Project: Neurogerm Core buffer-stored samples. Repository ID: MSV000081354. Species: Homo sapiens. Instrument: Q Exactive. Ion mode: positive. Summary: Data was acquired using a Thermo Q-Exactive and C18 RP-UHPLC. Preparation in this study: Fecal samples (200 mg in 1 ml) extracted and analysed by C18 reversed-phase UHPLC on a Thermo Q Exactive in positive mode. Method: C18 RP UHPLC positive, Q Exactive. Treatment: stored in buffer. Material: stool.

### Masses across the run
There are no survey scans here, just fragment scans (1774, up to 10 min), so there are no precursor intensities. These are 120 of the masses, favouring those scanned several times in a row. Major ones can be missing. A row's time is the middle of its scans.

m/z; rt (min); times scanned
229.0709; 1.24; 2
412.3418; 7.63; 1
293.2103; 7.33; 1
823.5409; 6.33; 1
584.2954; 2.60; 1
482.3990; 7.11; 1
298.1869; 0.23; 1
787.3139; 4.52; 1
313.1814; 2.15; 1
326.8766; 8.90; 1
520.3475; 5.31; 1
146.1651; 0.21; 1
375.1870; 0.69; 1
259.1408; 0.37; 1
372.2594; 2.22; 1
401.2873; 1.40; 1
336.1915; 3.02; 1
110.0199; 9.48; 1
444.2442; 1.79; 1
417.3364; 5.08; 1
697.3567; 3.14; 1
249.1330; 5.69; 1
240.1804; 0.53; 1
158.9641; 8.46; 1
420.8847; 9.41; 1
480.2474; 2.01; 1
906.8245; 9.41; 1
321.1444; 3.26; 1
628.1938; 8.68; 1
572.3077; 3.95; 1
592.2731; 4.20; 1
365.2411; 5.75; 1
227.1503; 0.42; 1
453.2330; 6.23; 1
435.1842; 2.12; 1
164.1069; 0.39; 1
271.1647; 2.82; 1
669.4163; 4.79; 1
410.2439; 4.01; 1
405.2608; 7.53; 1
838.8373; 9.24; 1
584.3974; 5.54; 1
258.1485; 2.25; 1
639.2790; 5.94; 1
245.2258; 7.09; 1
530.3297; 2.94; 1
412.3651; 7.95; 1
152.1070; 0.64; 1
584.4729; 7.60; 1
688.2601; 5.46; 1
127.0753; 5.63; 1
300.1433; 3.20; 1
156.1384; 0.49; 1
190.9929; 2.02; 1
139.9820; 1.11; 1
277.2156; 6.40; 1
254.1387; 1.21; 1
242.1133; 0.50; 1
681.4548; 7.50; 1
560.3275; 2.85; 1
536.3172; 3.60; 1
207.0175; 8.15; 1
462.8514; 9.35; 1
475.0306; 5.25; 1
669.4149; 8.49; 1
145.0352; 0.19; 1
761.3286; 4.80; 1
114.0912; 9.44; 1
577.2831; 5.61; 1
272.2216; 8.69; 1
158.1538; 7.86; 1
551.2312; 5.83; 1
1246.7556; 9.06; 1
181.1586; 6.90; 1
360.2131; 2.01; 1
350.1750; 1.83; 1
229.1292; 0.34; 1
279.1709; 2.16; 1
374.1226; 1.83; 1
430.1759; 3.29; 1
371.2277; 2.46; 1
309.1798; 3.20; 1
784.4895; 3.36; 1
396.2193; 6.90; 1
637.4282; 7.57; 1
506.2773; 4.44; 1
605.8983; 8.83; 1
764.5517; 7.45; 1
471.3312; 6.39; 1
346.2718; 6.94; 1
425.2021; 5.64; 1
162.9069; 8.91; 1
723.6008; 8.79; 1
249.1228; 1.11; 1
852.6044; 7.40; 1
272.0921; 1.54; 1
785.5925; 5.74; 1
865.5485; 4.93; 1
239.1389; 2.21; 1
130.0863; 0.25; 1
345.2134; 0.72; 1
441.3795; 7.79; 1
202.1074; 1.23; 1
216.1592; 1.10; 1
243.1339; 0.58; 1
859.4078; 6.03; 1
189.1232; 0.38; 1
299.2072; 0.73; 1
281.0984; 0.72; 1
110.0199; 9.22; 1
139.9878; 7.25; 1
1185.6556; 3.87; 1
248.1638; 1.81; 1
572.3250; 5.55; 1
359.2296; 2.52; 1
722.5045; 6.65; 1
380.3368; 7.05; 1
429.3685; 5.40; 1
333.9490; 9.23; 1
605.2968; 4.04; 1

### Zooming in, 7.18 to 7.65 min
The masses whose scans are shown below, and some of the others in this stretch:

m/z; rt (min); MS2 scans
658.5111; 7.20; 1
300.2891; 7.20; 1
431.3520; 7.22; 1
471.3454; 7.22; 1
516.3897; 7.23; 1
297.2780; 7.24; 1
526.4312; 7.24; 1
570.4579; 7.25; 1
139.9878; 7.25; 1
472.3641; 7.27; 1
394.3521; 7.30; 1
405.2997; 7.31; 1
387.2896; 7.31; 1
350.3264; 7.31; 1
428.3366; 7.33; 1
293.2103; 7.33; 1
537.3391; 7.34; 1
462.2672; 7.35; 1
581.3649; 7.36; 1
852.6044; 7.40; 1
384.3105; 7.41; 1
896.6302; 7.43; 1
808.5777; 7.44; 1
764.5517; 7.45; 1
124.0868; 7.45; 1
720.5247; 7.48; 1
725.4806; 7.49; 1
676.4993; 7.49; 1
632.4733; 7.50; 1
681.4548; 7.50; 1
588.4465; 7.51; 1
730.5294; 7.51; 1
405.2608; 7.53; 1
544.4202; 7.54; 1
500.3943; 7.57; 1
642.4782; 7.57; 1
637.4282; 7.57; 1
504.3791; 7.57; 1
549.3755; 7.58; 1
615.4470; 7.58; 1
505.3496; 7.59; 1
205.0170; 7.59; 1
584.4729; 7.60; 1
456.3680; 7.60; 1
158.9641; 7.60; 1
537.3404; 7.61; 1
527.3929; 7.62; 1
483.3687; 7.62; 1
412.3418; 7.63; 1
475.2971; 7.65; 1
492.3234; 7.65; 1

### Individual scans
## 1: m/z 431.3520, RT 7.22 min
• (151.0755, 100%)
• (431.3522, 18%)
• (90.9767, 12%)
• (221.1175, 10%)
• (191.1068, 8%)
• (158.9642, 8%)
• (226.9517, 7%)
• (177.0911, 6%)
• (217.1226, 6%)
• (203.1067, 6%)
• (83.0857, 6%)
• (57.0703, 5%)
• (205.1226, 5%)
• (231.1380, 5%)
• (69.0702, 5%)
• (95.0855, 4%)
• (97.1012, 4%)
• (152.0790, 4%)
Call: The ion is C28H47O3+. Likely class: Prenol lipids.
Annotated peaks: m/z 57.0703 C4H9+ | m/z 69.0702 C5H9+ | m/z 83.0857 C6H11+ | m/z 95.0855 C7H11+ | m/z 97.1012 C7H13+ | m/z 151.0755 C9H11O2+ | m/z 177.0911 C11H13O2+ | m/z 191.1068 C12H15O2+ | m/z 203.1067 C13H15O2+ | m/z 205.1226 C13H17O2+ | m/z 217.1226 C14H17O2+ | m/z 221.1175 C13H17O3+ | m/z 231.1380 C15H19O2+ | m/z 431.3522 C28H47O3+ (precursor)

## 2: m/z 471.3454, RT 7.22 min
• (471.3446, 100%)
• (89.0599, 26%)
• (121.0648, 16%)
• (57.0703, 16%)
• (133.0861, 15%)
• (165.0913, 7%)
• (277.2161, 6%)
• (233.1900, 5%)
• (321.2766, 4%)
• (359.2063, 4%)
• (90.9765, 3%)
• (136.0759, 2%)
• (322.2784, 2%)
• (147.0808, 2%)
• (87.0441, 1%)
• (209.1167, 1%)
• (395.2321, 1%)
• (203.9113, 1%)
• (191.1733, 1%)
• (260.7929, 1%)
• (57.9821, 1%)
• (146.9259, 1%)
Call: Fragments with one fitting formula: 165.0913 C10H13O2+, 136.0759 C8H10NO+, 133.0861 C6H13O3+, 121.0648 C8H9O+, 89.0599 C4H9O2+, 57.0703 C4H9+. Often a marker: 133.0861 (polyethylene glycol unit), 89.0599 (polyethylene glycol unit); isomers are possible.

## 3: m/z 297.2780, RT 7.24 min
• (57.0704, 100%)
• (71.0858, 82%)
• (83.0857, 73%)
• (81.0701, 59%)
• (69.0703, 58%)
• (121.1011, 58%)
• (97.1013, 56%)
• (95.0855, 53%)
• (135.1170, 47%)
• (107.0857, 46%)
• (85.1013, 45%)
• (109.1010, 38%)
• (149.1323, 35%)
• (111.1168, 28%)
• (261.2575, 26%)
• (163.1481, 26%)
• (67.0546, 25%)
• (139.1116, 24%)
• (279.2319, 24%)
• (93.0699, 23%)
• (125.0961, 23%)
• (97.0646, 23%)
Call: The ion is C19H37O2+.
Annotated peaks: m/z 57.0704 C4H9+ | m/z 67.0546 C5H7+ | m/z 69.0703 C5H9+ | m/z 71.0858 C5H11+ | m/z 81.0701 C6H9+ | m/z 83.0857 C6H11+ | m/z 85.1013 C6H13+ | m/z 93.0699 C7H9+ | m/z 95.0855 C7H11+ | m/z 97.0646 C6H9O+ | m/z 97.1013 C7H13+ | m/z 107.0857 C8H11+ | m/z 109.1010 C8H13+ | m/z 111.1168 C8H15+ | m/z 121.1011 C9H13+ | m/z 125.0961 C8H13O+ | m/z 135.1170 C10H15+ | m/z 139.1116 C9H15O+ | m/z 149.1323 C11H17+ | m/z 163.1481 C12H19+ | m/z 261.2575 C19H33+ (loss of 2 H2O)

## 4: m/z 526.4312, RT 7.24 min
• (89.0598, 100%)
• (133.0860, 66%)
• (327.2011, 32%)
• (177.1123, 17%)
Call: Ion C27H60NO8+, likely [M+NH4]+ of C27H56O8; structure open. Likely class: Organooxygen compounds.
Annotated peaks: m/z 327.2011 C14H31O8+
Ranked candidates for C27H56O8 [M+NH4]+: CCCCCCCCCCCCCOCCOCCOCCOCCOCCOCCOCCO: 0.19 | CCCCCCCCCCCC(C)OCCOCCOCCOCCOCCOCCOCCO (in silico): 0.10 | something else: 0.71

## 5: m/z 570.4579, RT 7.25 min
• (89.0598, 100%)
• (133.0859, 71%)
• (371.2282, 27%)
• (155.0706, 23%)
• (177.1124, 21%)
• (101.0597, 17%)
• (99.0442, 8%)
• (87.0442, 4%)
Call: Ion C29H64NO9+, likely [M+NH4]+ of C29H60O9; structure open. Likely class: Organooxygen compounds.
Annotated peaks: m/z 87.0442 C4H7O2+ | m/z 89.0598 C4H9O2+ | m/z 99.0442 C5H7O2+ | m/z 101.0597 C5H9O2+ | m/z 133.0859 C6H13O3+ | m/z 155.0706 C8H11O3+ | m/z 177.1124 C8H17O4+ | m/z 371.2282 C16H35O9+
Ranked candidates for C29H60O9 [M+NH4]+: CCCCCCCCCCCC(C)OCCOCCOCCOCCOCCOCCOCCOCCO: 0.26 | CCCCCCCCCCCCCOCCOCCOCCOCCOCCOCCOCCOCCO: 0.14 | CCCCCCCCCCC(CC)OCCOCCOCCOCCOCCOCCOCCOCCO (in silico): 0.04 | CCCCCCC(CCCCCC)OCCOCCOCCOCCOCCOCCOCCOCCO (in silico): 0.03 | something else: 0.53

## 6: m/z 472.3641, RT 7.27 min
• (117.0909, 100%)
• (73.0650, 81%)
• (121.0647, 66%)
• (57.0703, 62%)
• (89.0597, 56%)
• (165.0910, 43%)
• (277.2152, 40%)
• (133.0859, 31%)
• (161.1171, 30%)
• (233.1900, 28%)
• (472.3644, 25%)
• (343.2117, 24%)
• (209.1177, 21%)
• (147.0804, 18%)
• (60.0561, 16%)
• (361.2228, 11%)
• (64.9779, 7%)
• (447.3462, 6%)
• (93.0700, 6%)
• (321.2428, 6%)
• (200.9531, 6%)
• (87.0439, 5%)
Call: Ion C26H50NO6+, likely [M+NH4]+ of C26H46O6; structure open. A better scan would help confirm this.
Annotated peaks: m/z 57.0703 C4H9+ | m/z 73.0650 C4H9O+ | m/z 87.0439 C4H7O2+ | m/z 93.0700 C7H9+ | m/z 117.0909 C6H13O2+ | m/z 121.0647 C8H9O+ | m/z 147.0804 C10H11O+ | m/z 161.1171 C8H17O3+ | m/z 165.0910 C10H13O2+ | m/z 209.1177 C12H17O3+ | m/z 233.1900 C16H25O+ | m/z 343.2117 C18H31O6+ | m/z 472.3644 C26H50NO6+ (precursor)
Ranked candidates for C26H46O6 [M+NH4]+: CCOCCOCCOCCOCCOCCOc1ccc(C(C)(C)CC(C)(C)C)cc1: 0.40 | something else: 0.60

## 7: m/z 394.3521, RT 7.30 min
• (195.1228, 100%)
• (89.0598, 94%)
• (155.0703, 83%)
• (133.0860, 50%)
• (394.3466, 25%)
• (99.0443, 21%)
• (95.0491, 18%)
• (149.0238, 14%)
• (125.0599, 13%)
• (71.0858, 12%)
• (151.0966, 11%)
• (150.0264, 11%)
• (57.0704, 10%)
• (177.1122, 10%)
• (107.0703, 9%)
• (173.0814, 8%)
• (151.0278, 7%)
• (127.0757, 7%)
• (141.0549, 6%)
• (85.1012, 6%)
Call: Ion C21H48NO5+, likely [M+NH4]+ of C21H44O5; structure open.
Annotated peaks: m/z 57.0704 C4H9+ | m/z 71.0858 C5H11+ | m/z 85.1012 C6H13+ | m/z 95.0491 C6H7O+ | m/z 99.0443 C5H7O2+ | m/z 107.0703 C4H11O3+ | m/z 125.0599 C7H9O2+ | m/z 127.0757 C7H11O2+ | m/z 151.0966 C6H15O4+ | m/z 195.1228 C8H19O5+
Ranked candidates for C21H44O5 [M+NH4]+: 2-[2-[2-(2-tridecoxyethoxy)ethoxy]ethoxy]ethanol, CCCCCCCCCCCCCOCCOCCOCCOCCO: 0.44 | 2-[2-[2-[2-(11-methyldodecoxy)ethoxy]ethoxy]ethoxy]ethanol, CC(C)CCCCCCCCCCOCCOCCOCCOCCO: 0.05 | something else: 0.51

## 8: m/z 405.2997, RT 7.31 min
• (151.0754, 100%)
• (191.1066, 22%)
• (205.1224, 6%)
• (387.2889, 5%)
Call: The ion is C25H41O4+. Likely class: Prenol lipids.
Annotated peaks: m/z 151.0754 C9H11O2+ | m/z 191.1066 C12H15O2+ | m/z 205.1224 C13H17O2+ | m/z 387.2889 C25H39O3+ (loss of H2O)

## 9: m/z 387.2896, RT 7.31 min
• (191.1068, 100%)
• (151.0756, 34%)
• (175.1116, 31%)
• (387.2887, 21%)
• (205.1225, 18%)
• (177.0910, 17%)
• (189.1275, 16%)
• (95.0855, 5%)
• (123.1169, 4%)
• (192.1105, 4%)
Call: Tentative composition C25H39O3+.
Annotated peaks: m/z 95.0855 C7H11+ | m/z 123.1169 C9H15+ | m/z 151.0756 C9H11O2+ | m/z 175.1116 C12H15O+ | m/z 177.0910 C11H13O2+ | m/z 189.1275 C13H17O+ | m/z 191.1068 C12H15O2+ | m/z 205.1225 C13H17O2+ | m/z 387.2887 C25H39O3+ (precursor)

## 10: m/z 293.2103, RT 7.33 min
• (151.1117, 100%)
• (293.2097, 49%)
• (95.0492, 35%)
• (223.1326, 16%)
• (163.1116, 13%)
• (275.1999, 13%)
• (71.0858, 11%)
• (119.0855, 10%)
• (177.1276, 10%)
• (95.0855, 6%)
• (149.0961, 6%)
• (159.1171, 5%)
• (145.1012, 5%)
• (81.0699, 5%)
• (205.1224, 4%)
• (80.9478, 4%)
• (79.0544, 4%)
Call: The ion is C18H29O3+.
Annotated peaks: m/z 71.0858 C5H11+ | m/z 79.0544 C6H7+ | m/z 81.0699 C6H9+ | m/z 95.0492 C6H7O+ | m/z 95.0855 C7H11+ | m/z 119.0855 C9H11+ | m/z 145.1012 C11H13+ | m/z 149.0961 C10H13O+ | m/z 151.1117 C10H15O+ | m/z 159.1171 C12H15+ | m/z 163.1116 C11H15O+ | m/z 177.1276 C12H17O+ | m/z 205.1224 C13H17O2+ (loss of C5H12O) | m/z 223.1326 C13H19O3+ (loss of C5H10) | m/z 275.1999 C18H27O2+ (loss of H2O) | m/z 293.2097 C18H29O3+ (precursor)

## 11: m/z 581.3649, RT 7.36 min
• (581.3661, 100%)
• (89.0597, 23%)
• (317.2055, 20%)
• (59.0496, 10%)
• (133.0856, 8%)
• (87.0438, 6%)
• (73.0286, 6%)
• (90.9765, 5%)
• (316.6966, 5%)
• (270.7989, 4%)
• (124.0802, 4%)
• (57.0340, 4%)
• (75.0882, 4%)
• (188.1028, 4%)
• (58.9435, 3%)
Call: Ion C30H54NaO9+, likely [M+Na]+ of C30H54O9; structure open. This ion alone may not settle the call.
Annotated peaks: m/z 57.0340 C3H5O+ | m/z 59.0496 C3H7O+ | m/z 73.0286 C3H5O2+ | m/z 87.0438 C4H7O2+ | m/z 89.0597 C4H9O2+ | m/z 133.0856 C6H13O3+ | m/z 581.3661 C30H54NaO9+ (precursor)

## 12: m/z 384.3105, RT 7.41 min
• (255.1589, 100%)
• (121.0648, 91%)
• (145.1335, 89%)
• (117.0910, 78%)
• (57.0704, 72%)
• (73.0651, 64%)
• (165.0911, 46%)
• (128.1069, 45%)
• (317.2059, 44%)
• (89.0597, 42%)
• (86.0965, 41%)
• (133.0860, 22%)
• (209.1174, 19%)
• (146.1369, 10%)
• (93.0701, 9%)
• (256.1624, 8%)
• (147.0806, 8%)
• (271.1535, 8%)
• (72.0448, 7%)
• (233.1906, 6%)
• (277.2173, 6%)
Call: The ion is C22H42NO4+.
Annotated peaks: m/z 57.0704 C4H9+ | m/z 73.0651 C4H9O+ | m/z 93.0701 C7H9+ | m/z 117.0910 C6H13O2+ | m/z 121.0648 C8H9O+ | m/z 147.0806 C10H11O+ | m/z 165.0911 C10H13O2+ | m/z 209.1174 C12H17O3+ | m/z 255.1589 C14H23O4+

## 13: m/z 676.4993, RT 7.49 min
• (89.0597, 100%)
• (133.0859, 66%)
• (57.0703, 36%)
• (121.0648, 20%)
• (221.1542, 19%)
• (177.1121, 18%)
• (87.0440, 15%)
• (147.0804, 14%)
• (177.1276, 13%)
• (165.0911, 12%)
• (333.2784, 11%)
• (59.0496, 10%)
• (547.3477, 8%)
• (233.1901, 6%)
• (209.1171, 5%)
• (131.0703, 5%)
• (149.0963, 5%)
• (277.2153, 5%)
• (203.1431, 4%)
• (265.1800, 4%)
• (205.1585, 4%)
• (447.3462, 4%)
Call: Ion C36H70NO10+, likely [M+NH4]+ of C36H66O10; structure open.
Annotated peaks: m/z 57.0703 C4H9+ | m/z 59.0496 C3H7O+ | m/z 87.0440 C4H7O2+ | m/z 121.0648 C8H9O+ | m/z 131.0703 C6H11O3+ | m/z 147.0804 C10H11O+ | m/z 149.0963 C10H13O+ | m/z 165.0911 C10H13O2+ | m/z 177.1276 C12H17O+ | m/z 203.1431 C14H19O+ | m/z 205.1585 C14H21O+ | m/z 209.1171 C12H17O3+ | m/z 221.1542 C14H21O2+ | m/z 233.1901 C16H25O+ | m/z 265.1800 C16H25O3+ | m/z 277.2153 C18H29O2+ | m/z 333.2784 C22H37O2+ | m/z 547.3477 C28H51O10+
Ranked candidates for C36H66O10 [M+NH4]+: CCCCCCCCCCCCc1ccc(OCCOCCOCCOCCOCCOCCOCCOCCOCCO)cc1: 0.15 | CC(C)(C)CC(C)(C)c1ccc(OCCOCCOCCOCCOCCOCCOCCOCCOCCO)c(C(C)(C)C)c1 (in silico): 0.04 | something else: 0.81

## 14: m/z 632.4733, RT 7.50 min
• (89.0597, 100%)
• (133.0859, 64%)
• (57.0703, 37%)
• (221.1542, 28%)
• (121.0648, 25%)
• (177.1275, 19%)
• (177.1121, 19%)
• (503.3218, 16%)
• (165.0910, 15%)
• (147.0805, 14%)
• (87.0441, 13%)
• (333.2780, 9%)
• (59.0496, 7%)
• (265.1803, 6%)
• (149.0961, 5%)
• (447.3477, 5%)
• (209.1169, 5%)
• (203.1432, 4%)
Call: Ion C34H66NO9+, likely [M+NH4]+ of C34H62O9; structure open. Likely class: Benzene and substituted derivatives.
Annotated peaks: m/z 57.0703 C4H9+ | m/z 59.0496 C3H7O+ | m/z 87.0441 C4H7O2+ | m/z 121.0648 C8H9O+ | m/z 147.0805 C10H11O+ | m/z 149.0961 C10H13O+ | m/z 165.0910 C10H13O2+ | m/z 177.1275 C12H17O+ | m/z 203.1432 C14H19O+ | m/z 209.1169 C12H17O3+ | m/z 221.1542 C14H21O2+ | m/z 265.1803 C16H25O3+ | m/z 333.2780 C22H37O2+ | m/z 503.3218 C26H47O9+

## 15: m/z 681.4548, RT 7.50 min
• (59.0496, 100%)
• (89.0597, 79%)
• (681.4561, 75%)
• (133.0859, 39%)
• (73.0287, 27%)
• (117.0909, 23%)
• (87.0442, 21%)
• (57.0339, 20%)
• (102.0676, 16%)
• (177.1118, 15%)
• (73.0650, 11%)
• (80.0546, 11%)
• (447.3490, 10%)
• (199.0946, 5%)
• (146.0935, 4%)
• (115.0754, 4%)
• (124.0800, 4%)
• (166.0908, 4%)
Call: Appears at about the same time as scan 13, and the two masses fit one molecule, C36H66O10, as [M+NH4]+ there and [M+Na]+ here. The ion is then C36H66NaO10+.
Annotated peaks: m/z 57.0339 C3H5O+ | m/z 59.0496 C3H7O+ | m/z 73.0287 C3H5O2+ | m/z 73.0650 C4H9O+ | m/z 87.0442 C4H7O2+ | m/z 115.0754 C6H11O2+ | m/z 117.0909 C6H13O2+ | m/z 199.0946 C8H16NaO4+ | m/z 447.3490 C28H47O4+ | m/z 681.4561 C36H66NaO10+ (precursor)

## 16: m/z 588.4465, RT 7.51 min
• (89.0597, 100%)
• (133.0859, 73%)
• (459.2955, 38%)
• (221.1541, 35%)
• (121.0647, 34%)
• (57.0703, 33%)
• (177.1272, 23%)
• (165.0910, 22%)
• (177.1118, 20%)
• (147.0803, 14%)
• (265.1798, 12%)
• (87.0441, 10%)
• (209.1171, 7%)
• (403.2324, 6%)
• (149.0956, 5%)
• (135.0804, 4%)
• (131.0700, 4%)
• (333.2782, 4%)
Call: Ion C32H62NO8+, likely [M+NH4]+ of C32H58O8; structure open. Likely class: Benzene and substituted derivatives.
Annotated peaks: m/z 57.0703 C4H9+ | m/z 87.0441 C4H7O2+ | m/z 121.0647 C8H9O+ | m/z 131.0700 C6H11O3+ | m/z 135.0804 C9H11O+ | m/z 147.0803 C10H11O+ | m/z 149.0956 C10H13O+ | m/z 165.0910 C10H13O2+ | m/z 177.1272 C12H17O+ | m/z 209.1171 C12H17O3+ | m/z 221.1541 C14H21O2+ | m/z 265.1798 C16H25O3+ | m/z 403.2324 C20H35O8+ | m/z 459.2955 C24H43O8+

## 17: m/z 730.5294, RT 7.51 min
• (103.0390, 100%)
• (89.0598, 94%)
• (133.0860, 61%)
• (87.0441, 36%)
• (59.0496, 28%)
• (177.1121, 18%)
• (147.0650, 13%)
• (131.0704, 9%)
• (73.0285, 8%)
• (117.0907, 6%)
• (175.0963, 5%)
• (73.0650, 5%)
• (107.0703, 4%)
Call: Ion C36H76NO13+, likely [M+NH4]+ of C36H72O13; structure open.
Annotated peaks: m/z 59.0496 C3H7O+ | m/z 73.0285 C3H5O2+ | m/z 73.0650 C4H9O+ | m/z 87.0441 C4H7O2+ | m/z 89.0598 C4H9O2+ | m/z 103.0390 C4H7O3+ | m/z 107.0703 C4H11O3+ | m/z 117.0907 C6H13O2+ | m/z 131.0704 C6H11O3+ | m/z 133.0860 C6H13O3+ | m/z 147.0650 C6H11O4+ | m/z 175.0963 C8H15O4+ | m/z 177.1121 C8H17O4+
Ranked candidates for C36H72O13 [M+NH4]+: CCCCCCCCCCOCCOCCOCCOCCOCCOCCOCCOCCOCCOCCOCC(=O)OC(C)(C)C: 0.13 | CCCCCCCCCCCCCCOC(=O)COCCOCCOCCOCCOCCOCCOCCOCCOCCOCCO (in silico): 0.09 | CCCCCCCCCCCCCCOCCOCCOCCOCCOCCOCCOCCOCCOCCOCCOCC(=O)O: 0.08 | something else: 0.70

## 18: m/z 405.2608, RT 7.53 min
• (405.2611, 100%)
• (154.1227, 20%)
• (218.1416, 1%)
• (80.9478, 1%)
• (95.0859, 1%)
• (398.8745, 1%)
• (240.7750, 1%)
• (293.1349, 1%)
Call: The ion is C22H38NaO5+. This ion alone may not settle the call.

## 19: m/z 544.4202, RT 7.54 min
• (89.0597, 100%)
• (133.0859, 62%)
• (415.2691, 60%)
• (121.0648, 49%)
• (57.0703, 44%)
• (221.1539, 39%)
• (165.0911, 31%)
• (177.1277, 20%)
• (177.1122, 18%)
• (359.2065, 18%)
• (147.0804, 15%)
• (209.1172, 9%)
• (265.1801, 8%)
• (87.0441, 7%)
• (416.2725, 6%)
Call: The ion is C30H58NO7+. Likely class: Benzene and substituted derivatives.
Annotated peaks: m/z 57.0703 C4H9+ | m/z 87.0441 C4H7O2+ | m/z 121.0648 C8H9O+ | m/z 147.0804 C10H11O+ | m/z 165.0911 C10H13O2+ | m/z 177.1277 C12H17O+ | m/z 209.1172 C12H17O3+ | m/z 221.1539 C14H21O2+ | m/z 265.1801 C16H25O3+ | m/z 359.2065 C18H31O7+ | m/z 415.2691 C22H39O7+

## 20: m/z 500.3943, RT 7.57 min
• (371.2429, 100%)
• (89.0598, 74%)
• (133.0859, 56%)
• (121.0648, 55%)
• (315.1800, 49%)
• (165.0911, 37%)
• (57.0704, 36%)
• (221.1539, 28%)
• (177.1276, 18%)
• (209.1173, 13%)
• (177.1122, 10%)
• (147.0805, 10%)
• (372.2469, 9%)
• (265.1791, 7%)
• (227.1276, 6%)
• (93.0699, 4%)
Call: The ion is C28H54NO6+.
Annotated peaks: m/z 57.0704 C4H9+ | m/z 93.0699 C7H9+ | m/z 121.0648 C8H9O+ | m/z 147.0805 C10H11O+ | m/z 165.0911 C10H13O2+ | m/z 177.1276 C12H17O+ | m/z 209.1173 C12H17O3+ | m/z 221.1539 C14H21O2+ | m/z 227.1276 C12H19O4+ | m/z 265.1791 C16H25O3+ | m/z 315.1800 C16H27O6+ | m/z 371.2429 C20H35O6+

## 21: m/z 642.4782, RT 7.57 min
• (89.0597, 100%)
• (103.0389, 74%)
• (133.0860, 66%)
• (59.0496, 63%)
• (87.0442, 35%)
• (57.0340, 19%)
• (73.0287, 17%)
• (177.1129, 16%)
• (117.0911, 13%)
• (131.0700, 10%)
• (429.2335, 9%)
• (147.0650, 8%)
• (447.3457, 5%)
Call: Ion C32H68NO11+, likely [M+NH4]+ of C32H64O11; structure open. Likely class: Carboxylic acids and derivatives.
Annotated peaks: m/z 57.0340 C3H5O+ | m/z 59.0496 C3H7O+ | m/z 73.0287 C3H5O2+ | m/z 87.0442 C4H7O2+ | m/z 89.0597 C4H9O2+ | m/z 103.0389 C4H7O3+ | m/z 117.0911 C6H13O2+ | m/z 131.0700 C6H11O3+ | m/z 133.0860 C6H13O3+ | m/z 147.0650 C6H11O4+ | m/z 177.1129 C8H17O4+ | m/z 429.2335 C18H37O11+
Ranked candidates for C32H64O11 [M+NH4]+: CCCCCCCCCCCCCCOCCOCCOCCOCCOCCOCCOCCOCCOCC(=O)O: 0.18 | CCCCCCCCCCOCCOCCOCCOCCOCCOCCOCCOCCOCC(=O)OC(C)(C)C: 0.04 | something else: 0.78

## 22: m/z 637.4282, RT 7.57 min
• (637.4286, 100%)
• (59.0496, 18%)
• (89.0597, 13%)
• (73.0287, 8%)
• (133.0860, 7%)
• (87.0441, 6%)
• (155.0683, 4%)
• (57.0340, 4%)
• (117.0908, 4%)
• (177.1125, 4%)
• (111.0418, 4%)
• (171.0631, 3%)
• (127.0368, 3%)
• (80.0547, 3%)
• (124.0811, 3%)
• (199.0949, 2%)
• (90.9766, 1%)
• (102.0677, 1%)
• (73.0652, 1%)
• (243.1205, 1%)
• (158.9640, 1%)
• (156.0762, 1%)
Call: Elutes with scan 14, and together they fit one molecule, C34H62O9, as [M+NH4]+ there and [M+Na]+ here. So this ion is probably C34H62NaO9+.
Annotated peaks: m/z 57.0340 C3H5O+ | m/z 59.0496 C3H7O+ | m/z 73.0287 C3H5O2+ | m/z 73.0652 C4H9O+ | m/z 87.0441 C4H7O2+ | m/z 111.0418 C4H8NaO2+ | m/z 117.0908 C6H13O2+ | m/z 127.0368 C4H8NaO3+ | m/z 155.0683 C6H12NaO3+ | m/z 171.0631 C6H12NaO4+ | m/z 199.0949 C8H16NaO4+ | m/z 243.1205 C10H20NaO5+ | m/z 637.4286 C34H62NaO9+ (precursor)

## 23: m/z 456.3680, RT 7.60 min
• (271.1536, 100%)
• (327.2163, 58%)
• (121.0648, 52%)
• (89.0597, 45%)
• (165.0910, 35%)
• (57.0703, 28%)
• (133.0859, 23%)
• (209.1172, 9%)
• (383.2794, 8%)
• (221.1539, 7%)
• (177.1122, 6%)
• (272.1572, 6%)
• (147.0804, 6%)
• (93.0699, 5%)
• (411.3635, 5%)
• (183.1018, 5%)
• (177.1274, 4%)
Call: Ion C26H50NO5+, likely [M+NH4]+ of C26H46O5; structure open. Likely class: Benzene and substituted derivatives.
Annotated peaks: m/z 57.0703 C4H9+ | m/z 93.0699 C7H9+ | m/z 121.0648 C8H9O+ | m/z 147.0804 C10H11O+ | m/z 165.0910 C10H13O2+ | m/z 177.1274 C12H17O+ | m/z 183.1018 C10H15O3+ | m/z 209.1172 C12H17O3+ | m/z 221.1539 C14H21O2+ | m/z 271.1536 C14H23O5+ | m/z 327.2163 C18H31O5+ | m/z 383.2794 C22H39O5+ (loss of C4H11N)

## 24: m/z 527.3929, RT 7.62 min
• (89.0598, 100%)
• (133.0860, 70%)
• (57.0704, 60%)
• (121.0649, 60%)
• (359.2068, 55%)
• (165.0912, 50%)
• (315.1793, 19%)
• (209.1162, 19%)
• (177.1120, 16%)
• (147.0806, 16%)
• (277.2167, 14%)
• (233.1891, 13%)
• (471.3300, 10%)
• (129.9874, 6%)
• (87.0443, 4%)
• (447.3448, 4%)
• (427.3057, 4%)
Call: Ion C30H55O7+, likely [M+H]+ of C30H54O7; structure open. Likely class: Benzene and substituted derivatives.
Annotated peaks: m/z 57.0704 C4H9+ | m/z 87.0443 C4H7O2+ | m/z 121.0649 C8H9O+ | m/z 147.0806 C10H11O+ | m/z 165.0912 C10H13O2+ | m/z 233.1891 C16H25O+ | m/z 277.2167 C18H29O2+ | m/z 315.1793 C16H27O6+ | m/z 359.2068 C18H31O7+ | m/z 427.3057 C24H43O6+ | m/z 471.3300 C26H47O7+ (loss of C4H8)
Ranked candidates for C30H54O7 [M+H]+: CC(C)(C)CC(C)(C)c1ccc(OCCOCCOCCOCCOCCOCCOC(C)(C)C)cc1 (in silico): 0.09 | CCCCOCCOCCOCCOCCOCCOCCOc1ccc(C(C)(C)CC(C)(C)C)cc1 (in silico): 0.04 | something else: 0.87

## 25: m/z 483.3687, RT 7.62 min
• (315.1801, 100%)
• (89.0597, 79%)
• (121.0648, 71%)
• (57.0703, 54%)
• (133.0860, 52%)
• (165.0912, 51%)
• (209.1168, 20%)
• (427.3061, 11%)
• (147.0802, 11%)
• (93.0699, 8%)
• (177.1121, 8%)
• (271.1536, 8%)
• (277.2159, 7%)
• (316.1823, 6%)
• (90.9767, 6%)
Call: Ion C28H51O6+, likely [M+H]+ of C28H50O6; structure open. Likely class: Benzene and substituted derivatives.
Annotated peaks: m/z 57.0703 C4H9+ | m/z 93.0699 C7H9+ | m/z 121.0648 C8H9O+ | m/z 147.0802 C10H11O+ | m/z 165.0912 C10H13O2+ | m/z 209.1168 C12H17O3+ | m/z 271.1536 C14H23O5+ | m/z 277.2159 C18H29O2+ | m/z 315.1801 C16H27O6+ | m/z 427.3061 C24H43O6+ (loss of C4H8)

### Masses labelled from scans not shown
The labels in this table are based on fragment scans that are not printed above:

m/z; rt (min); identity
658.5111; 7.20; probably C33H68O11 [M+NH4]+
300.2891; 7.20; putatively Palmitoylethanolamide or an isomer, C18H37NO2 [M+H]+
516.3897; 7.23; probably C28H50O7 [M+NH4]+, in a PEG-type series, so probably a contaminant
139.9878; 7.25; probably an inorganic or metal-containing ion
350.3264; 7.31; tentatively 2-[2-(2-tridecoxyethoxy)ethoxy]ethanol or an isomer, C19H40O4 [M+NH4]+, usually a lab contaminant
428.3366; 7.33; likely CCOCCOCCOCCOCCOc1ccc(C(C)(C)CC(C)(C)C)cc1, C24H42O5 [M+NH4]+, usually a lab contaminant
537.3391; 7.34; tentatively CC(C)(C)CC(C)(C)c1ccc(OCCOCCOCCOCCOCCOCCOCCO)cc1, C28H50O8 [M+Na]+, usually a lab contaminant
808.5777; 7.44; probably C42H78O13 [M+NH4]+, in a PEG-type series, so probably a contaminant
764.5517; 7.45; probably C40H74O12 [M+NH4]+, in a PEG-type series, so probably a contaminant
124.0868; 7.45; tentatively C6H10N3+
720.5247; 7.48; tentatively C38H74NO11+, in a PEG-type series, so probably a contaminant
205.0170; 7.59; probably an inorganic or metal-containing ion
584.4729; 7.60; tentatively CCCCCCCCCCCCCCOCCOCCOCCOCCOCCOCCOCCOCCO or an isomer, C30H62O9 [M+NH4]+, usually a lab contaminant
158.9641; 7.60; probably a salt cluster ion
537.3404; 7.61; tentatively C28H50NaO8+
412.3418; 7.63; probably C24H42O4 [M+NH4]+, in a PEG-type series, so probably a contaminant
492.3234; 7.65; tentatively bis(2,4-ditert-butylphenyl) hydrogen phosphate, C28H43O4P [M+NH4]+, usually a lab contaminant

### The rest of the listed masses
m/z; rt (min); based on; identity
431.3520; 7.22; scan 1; C28H47O3+
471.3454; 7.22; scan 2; unlabelled
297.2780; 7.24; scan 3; C19H37O2+
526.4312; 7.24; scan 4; probably C27H56O8 [M+NH4]+
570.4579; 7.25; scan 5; probably C29H60O9 [M+NH4]+
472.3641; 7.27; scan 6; probably C26H46O6 [M+NH4]+, in a PEG-type series, so probably a contaminant
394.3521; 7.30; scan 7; probably C21H44O5 [M+NH4]+
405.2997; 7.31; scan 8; C25H41O4+
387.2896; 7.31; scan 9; tentatively C25H39O3+
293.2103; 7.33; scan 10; C18H29O3+
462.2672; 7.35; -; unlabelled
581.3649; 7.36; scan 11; probably C30H54O9 [M+Na]+
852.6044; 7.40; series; probably a PEG-type polymer or detergent, one of a series 44.026 Da apart in neutral mass
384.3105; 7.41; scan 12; C22H42NO4+, in a PEG-type series, so probably a contaminant
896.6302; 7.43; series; probably a PEG-type polymer or detergent, one of a series 44.026 Da apart in neutral mass
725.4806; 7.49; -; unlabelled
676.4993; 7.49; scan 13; probably C36H66O10 [M+NH4]+, in a PEG-type series, so probably a contaminant
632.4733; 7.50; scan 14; probably C34H62O9 [M+NH4]+, in a PEG-type series, so probably a contaminant
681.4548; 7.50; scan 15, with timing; probably [M+Na]+ of the molecule that gives 676.4993 (C36H66O10), in a PEG-type series, so probably a contaminant
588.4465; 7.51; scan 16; probably C32H58O8 [M+NH4]+, in a PEG-type series, so probably a contaminant
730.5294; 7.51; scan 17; probably C36H72O13 [M+NH4]+
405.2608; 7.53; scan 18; probably C22H38NaO5+
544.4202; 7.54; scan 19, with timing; probably [M+NH4]+ of the molecule that gives 527.3929 (C30H54O7)
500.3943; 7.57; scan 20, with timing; probably [M+NH4]+ of the molecule that gives 483.3687 (C28H50O6)
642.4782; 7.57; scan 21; probably C32H64O11 [M+NH4]+
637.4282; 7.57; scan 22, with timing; probably [M+Na]+ of the molecule that gives 632.4733 (C34H62O9), in a PEG-type series, so probably a contaminant
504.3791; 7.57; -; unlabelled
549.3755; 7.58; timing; probably [M+Na]+ of the molecule that gives 527.3929 (C30H54O7)
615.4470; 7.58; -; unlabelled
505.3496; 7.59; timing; probably [M+Na]+ of the molecule that gives 483.3687 (C28H50O6)
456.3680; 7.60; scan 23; probably C26H46O5 [M+NH4]+, in a PEG-type series, so probably a contaminant
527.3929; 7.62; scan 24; probably C30H54O7 [M+H]+
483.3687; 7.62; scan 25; probably C28H50O6 [M+H]+
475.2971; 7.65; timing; probably [M+H]+ of the molecule that gives 492.3234 (C28H43O4P), usually a lab contaminant

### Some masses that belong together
- At 7.49 min, 2 masses probably come from one molecule, C36H66O10, in a PEG-type series, so probably a contaminant: 676.4993 [M+NH4]+ and 681.4548 [M+Na]+.
- At 7.50 min, 2 masses probably come from one molecule, C34H62O9, in a PEG-type series, so probably a contaminant: 632.4733 [M+NH4]+ and 637.4282 [M+Na]+.
- At 7.62 min, 3 masses probably come from one molecule, C30H54O7: 527.3929 [M+H]+, 549.3755 [M+Na]+ and 544.4202 [M+NH4]+.
- At 7.62 min, 3 masses probably come from one molecule, C28H50O6: 483.3687 [M+H]+, 505.3496 [M+Na]+ and 500.3943 [M+NH4]+.
- At 7.65 min, 2 masses probably come from one molecule, tentatively bis(2,4-ditert-butylphenyl) hydrogen phosphate (C28H43O4P), usually a lab contaminant: 492.3234 [M+NH4]+ and 475.2971 [M+H]+.